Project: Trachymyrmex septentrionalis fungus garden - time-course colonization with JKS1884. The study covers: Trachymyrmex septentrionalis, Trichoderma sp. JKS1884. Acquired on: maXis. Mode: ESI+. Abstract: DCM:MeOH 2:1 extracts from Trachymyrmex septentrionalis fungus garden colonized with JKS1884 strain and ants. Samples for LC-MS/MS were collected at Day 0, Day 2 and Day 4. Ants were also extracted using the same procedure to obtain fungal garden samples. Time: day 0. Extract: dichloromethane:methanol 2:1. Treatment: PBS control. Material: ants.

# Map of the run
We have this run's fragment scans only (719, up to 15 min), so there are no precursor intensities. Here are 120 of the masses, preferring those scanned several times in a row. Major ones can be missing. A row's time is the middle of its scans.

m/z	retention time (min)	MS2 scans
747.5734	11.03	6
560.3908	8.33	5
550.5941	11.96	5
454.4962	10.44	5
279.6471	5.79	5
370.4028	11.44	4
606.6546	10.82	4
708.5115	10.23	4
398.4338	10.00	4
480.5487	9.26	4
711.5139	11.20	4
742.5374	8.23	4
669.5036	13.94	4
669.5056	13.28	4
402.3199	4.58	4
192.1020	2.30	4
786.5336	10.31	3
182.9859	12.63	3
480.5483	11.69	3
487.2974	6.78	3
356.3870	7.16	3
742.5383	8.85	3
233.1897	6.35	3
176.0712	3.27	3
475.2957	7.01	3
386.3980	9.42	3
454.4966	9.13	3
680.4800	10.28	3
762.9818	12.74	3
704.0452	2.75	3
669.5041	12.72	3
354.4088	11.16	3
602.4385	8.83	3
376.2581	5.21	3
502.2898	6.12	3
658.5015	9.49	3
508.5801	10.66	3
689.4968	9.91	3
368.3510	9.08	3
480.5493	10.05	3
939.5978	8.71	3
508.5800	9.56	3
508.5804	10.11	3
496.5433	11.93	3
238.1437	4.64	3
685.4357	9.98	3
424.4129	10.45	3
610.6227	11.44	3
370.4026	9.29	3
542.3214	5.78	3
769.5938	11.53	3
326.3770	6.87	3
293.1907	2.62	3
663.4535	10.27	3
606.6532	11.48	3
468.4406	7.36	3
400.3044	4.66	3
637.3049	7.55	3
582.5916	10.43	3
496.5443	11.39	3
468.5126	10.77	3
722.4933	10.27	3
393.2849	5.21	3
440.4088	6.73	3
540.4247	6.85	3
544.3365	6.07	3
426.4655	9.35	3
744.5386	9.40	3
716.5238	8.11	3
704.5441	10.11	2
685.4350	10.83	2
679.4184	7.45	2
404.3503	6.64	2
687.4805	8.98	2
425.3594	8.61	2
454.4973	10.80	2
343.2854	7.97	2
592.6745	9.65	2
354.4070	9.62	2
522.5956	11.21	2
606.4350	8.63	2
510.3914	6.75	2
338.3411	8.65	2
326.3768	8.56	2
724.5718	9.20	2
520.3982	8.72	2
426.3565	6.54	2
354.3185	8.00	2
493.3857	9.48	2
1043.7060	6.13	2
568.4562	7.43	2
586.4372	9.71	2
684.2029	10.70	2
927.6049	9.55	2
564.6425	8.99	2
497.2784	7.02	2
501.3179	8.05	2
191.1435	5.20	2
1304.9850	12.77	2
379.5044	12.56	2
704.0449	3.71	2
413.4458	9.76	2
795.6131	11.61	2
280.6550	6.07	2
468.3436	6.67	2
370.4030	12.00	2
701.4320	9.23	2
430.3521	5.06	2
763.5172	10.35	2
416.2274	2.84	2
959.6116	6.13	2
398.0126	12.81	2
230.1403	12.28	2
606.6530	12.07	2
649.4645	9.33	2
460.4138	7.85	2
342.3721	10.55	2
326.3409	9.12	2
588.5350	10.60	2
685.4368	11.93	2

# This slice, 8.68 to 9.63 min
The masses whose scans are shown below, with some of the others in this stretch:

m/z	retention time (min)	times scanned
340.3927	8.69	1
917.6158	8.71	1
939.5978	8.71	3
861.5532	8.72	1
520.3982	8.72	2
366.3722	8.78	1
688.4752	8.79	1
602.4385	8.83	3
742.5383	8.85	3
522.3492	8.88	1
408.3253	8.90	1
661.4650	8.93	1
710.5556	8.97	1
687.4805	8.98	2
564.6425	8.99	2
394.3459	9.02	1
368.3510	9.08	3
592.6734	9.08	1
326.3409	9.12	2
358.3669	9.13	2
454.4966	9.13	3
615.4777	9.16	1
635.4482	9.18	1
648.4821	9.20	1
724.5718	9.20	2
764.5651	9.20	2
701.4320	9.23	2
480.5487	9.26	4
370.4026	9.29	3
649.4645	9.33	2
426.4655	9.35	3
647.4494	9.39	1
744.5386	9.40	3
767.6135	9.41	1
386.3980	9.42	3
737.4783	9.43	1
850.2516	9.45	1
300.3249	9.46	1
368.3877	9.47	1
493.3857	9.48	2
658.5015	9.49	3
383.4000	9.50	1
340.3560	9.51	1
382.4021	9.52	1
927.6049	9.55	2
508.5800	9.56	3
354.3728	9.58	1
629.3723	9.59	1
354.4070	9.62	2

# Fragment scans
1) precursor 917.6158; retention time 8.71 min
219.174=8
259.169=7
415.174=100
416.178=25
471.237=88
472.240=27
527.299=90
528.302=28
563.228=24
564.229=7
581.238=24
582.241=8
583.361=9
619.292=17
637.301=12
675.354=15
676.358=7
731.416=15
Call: [M+H]+ of C56H84O10; best candidate, uncertain: CC(C)(C)c1cc(CCC(=O)OCC(CO)(COC(=O)CCc2cc(C(C)(C)C)c(O)c(C(C)(C)C)c2)COC(=O)CCc2cc(C(C)(C)C)c(O)c(C(C)(C)C)c2)cc(C(C)(C)C)c1O. This scan alone may not settle the call. Confidence 0.66.
Possible structures for C56H84O10 [M+H]+ (probability):
  CC(C)(C)c1cc(CCC(=O)OCC(CO)(COC(=O)CCc2cc(C(C)(C)C)c(O)c(C(C)(C)C)c2)COC(=O)CCc2cc(C(C)(C)C)c(O)c(C(C)(C)C)c2)cc(C(C)(C)C)c1O: 0.66
  other: 0.34

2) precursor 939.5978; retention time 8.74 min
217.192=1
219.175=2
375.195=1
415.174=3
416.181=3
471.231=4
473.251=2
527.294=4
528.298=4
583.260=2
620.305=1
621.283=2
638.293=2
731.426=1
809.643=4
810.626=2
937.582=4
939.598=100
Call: Appears at about the same time as scan 1, and together they fit one molecule, C56H84O10, as [M+H]+ there and [M+Na]+ here. [M+Na]+ of C56H84O10; best candidate, uncertain: CC(C)(C)c1cc(CCC(=O)OCC(CO)(COC(=O)CCc2cc(C(C)(C)C)c(O)c(C(C)(C)C)c2)COC(=O)CCc2cc(C(C)(C)C)c(O)c(C(C)(C)C)c2)cc(C(C)(C)C)c1O. Another ion of the same compound would help confirm this. Confidence 0.60.

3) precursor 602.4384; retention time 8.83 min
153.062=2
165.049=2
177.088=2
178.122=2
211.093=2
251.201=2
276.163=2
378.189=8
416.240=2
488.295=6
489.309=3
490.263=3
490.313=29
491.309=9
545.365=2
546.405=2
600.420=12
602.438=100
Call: Ion formula probably C34H61NNaO6+. This scan alone may not settle the call. Confidence 0.78.

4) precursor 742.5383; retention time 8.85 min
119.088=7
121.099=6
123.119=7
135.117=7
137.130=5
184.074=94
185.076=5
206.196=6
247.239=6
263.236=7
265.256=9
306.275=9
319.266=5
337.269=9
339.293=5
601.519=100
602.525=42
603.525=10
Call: Ion formula C41H77NO8P+; adduct and structure open. This scan alone may not settle the call. Confidence 0.97.

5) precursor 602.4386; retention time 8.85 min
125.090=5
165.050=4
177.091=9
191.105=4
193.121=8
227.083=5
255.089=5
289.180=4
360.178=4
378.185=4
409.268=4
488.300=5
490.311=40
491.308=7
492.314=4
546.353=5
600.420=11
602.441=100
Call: Ion formula probably C34H61NNaO6+. This scan alone may not settle the call.

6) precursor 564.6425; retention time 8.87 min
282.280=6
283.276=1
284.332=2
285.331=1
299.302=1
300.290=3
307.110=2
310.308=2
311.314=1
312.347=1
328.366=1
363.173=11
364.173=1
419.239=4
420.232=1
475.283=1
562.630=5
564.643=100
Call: Ion formula probably C39H82N+.

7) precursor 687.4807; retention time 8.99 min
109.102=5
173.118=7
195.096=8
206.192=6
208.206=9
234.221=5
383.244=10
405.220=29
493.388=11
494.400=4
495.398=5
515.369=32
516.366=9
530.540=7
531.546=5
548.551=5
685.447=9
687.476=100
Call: Small ions: 109.102 C8H13+. Formula: undetermined. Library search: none.

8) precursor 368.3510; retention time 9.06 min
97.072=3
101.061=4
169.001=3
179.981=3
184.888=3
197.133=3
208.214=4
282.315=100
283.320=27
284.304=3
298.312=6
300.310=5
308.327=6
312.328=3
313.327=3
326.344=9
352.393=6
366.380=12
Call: Ion formula C23H46NO2+; adduct and structure open. This scan alone may not settle the call.

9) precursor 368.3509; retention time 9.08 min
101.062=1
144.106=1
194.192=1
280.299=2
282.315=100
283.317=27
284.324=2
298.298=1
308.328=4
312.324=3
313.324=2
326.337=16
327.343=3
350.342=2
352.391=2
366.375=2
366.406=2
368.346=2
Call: Ion formula C23H46NO2+; adduct and structure open. This scan alone may not settle the call.

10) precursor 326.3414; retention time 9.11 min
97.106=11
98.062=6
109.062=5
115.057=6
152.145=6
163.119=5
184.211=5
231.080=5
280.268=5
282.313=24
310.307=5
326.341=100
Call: Ion formula probably C21H44NO+. This scan alone may not settle the call.

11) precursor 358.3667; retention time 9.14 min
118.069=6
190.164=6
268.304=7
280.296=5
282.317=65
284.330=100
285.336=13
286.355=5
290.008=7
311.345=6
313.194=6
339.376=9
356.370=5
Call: Ion formula C22H48NO2+; adduct and structure open. This scan alone may not settle the call.

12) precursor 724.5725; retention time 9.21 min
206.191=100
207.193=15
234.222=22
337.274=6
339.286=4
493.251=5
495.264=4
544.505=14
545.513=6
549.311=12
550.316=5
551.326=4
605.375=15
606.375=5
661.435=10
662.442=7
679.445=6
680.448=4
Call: Tentatively the lipid HexCer 36:3;O2 (C42H77NO8, [M+H]+). Confidence 0.65.

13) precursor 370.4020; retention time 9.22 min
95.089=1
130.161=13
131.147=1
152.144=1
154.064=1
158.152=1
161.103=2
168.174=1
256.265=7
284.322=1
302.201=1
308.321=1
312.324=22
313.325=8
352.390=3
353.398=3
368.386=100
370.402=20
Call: Ion formula C24H52NO+; adduct and structure open. This scan alone may not settle the call.

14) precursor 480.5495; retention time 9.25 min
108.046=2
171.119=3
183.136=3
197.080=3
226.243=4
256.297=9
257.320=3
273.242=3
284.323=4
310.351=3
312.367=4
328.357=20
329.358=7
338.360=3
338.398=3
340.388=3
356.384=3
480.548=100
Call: Small ions: 171.119 C13H15+, 108.046 C6H6NO+. Formula: undetermined. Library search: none.

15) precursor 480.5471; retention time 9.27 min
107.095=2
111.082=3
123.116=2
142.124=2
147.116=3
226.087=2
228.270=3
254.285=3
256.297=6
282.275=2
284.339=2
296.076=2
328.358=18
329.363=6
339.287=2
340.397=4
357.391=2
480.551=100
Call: Ion formula probably C33H70N+. This scan alone may not settle the call.

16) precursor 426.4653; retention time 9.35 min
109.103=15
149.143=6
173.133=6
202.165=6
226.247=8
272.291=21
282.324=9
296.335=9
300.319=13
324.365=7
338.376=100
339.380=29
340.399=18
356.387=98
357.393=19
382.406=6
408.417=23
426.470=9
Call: Ion formula probably C28H60NO+. This scan alone may not settle the call.

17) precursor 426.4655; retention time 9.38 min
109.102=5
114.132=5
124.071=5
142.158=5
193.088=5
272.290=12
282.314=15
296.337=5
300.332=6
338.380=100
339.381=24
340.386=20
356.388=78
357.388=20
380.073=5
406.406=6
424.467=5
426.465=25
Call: Ion formula probably C28H60NO+. This scan alone may not settle the call.

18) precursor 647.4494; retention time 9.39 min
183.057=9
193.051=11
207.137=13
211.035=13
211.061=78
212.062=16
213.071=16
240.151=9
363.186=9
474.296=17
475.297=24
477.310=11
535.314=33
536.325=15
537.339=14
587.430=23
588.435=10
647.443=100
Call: Mass differences fit C2H4O2 to 587.430. Formula: undetermined. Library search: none.

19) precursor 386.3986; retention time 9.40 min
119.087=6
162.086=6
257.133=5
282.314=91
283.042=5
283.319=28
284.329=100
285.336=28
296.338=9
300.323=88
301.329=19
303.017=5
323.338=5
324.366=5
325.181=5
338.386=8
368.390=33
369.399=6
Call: Mass differences fit H2O to 368.390. Ion formula probably C24H52NO2+. Another ion of the same compound would help confirm this.

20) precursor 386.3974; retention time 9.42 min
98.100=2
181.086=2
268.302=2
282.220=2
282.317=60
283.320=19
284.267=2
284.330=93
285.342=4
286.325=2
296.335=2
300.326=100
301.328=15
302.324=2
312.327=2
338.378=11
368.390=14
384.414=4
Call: Mass differences fit H2O to 368.390. Fragments: 368.390 C24H50NO+, 338.378 C23H48N+, 300.326 C19H42NO+, 282.317 C19H40N+. Likely formula C24H51NO2 ([M+H]+, ion C24H52NO2+). Confidence 0.71.

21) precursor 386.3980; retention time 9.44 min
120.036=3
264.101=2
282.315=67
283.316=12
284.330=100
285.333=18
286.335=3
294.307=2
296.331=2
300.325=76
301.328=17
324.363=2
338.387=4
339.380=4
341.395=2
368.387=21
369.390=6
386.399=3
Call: Ion formula probably C24H52NO2+. Another ion of the same compound would help confirm this.

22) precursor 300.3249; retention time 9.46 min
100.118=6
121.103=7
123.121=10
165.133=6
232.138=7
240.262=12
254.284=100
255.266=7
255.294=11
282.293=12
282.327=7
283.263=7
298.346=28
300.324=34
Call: Ion formula C19H42NO+; adduct and structure open. This scan alone may not settle the call.

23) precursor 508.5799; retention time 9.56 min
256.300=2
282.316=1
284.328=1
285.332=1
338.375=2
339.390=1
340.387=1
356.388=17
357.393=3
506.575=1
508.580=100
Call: Ion formula probably C35H74N+. This scan alone may not settle the call.

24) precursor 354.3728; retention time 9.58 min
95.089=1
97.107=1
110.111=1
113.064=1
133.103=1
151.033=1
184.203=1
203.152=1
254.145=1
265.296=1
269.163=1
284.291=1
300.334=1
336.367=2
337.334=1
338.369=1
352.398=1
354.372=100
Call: Ion formula probably C23H48NO+.

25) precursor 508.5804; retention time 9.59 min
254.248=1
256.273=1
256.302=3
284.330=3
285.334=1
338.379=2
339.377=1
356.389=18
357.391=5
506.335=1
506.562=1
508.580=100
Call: Ion formula probably C35H74N+. This scan alone may not settle the call.

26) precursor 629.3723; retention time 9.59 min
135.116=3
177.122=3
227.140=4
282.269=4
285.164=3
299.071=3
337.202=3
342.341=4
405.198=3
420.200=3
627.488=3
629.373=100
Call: Ion formula probably C38H55NaO4P+. Another ion of the same compound would help confirm this.

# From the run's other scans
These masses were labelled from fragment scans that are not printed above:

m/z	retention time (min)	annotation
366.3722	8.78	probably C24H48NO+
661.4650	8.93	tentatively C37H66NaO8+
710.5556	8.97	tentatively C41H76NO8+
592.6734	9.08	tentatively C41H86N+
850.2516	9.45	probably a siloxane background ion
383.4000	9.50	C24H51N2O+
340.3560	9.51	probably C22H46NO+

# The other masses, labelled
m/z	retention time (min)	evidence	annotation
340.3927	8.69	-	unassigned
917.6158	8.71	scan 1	tentatively CC(C)(C)c1cc(CCC(=O)OCC(CO)(COC(=O)CCc2cc(C(C)(C)C)c(O)c(C(C)(C)C)c2)COC(=O)CCc2cc(C(C)(C)C)c(O)c(C(C)(C)C)c2)cc(C(C)(C)C)c1O, C56H84O10 [M+H]+, usually a lab contaminant
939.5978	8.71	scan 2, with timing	probably [M+Na]+ of the molecule that gives 917.6158 (C56H84O10), usually a lab contaminant
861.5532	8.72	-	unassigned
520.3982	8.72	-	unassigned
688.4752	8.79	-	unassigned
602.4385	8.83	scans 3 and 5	tentatively C34H61NNaO6+
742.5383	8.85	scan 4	probably C41H77NO8P+
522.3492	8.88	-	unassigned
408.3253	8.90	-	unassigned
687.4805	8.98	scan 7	unassigned
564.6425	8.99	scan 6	tentatively C39H82N+
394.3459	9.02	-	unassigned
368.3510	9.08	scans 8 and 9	probably C23H46NO2+
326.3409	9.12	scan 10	tentatively C21H44NO+
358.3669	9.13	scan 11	probably C22H48NO2+
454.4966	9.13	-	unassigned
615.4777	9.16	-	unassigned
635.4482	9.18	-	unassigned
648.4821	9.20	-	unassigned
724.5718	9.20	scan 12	tentatively HexCer 36:3;O2, C42H77NO8 [M+H]+
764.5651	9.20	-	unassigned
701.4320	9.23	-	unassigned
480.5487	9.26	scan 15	tentatively C33H70N+
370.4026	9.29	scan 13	probably C24H52NO+
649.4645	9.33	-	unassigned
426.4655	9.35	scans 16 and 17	tentatively C28H60NO+
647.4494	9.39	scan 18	unassigned
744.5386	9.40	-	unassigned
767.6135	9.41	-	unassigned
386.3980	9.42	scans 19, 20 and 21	probably C24H51NO2 [M+H]+
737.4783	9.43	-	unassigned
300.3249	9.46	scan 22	probably C19H42NO+
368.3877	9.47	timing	probably [M+H-H2O]+ of the molecule that gives 386.3980 (C24H51NO2)
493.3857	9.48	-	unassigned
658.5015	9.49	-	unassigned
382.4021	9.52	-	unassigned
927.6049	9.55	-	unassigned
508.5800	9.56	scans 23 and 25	tentatively C35H74N+
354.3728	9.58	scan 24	tentatively C23H48NO+
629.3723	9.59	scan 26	tentatively C38H55NaO4P+
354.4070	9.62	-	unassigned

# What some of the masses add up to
- At 8.71 min, 2 masses probably come from one molecule, tentatively CC(C)(C)c1cc(CCC(=O)OCC(CO)(COC(=O)CCc2cc(C(C)(C)C)c(O)c(C(C)(C)C)c2)COC(=O)CCc2cc(C(C)(C)C)c(O)c(C(C)(C)C)c2)cc(C(C)(C)C)c1O (C56H84O10), usually a lab contaminant: 917.6158 [M+H]+ and 939.5978 [M+Na]+.
- At 9.42 min, 2 masses probably come from one molecule, C24H51NO2: 386.3980 [M+H]+ and 368.3877 [M+H-H2O]+.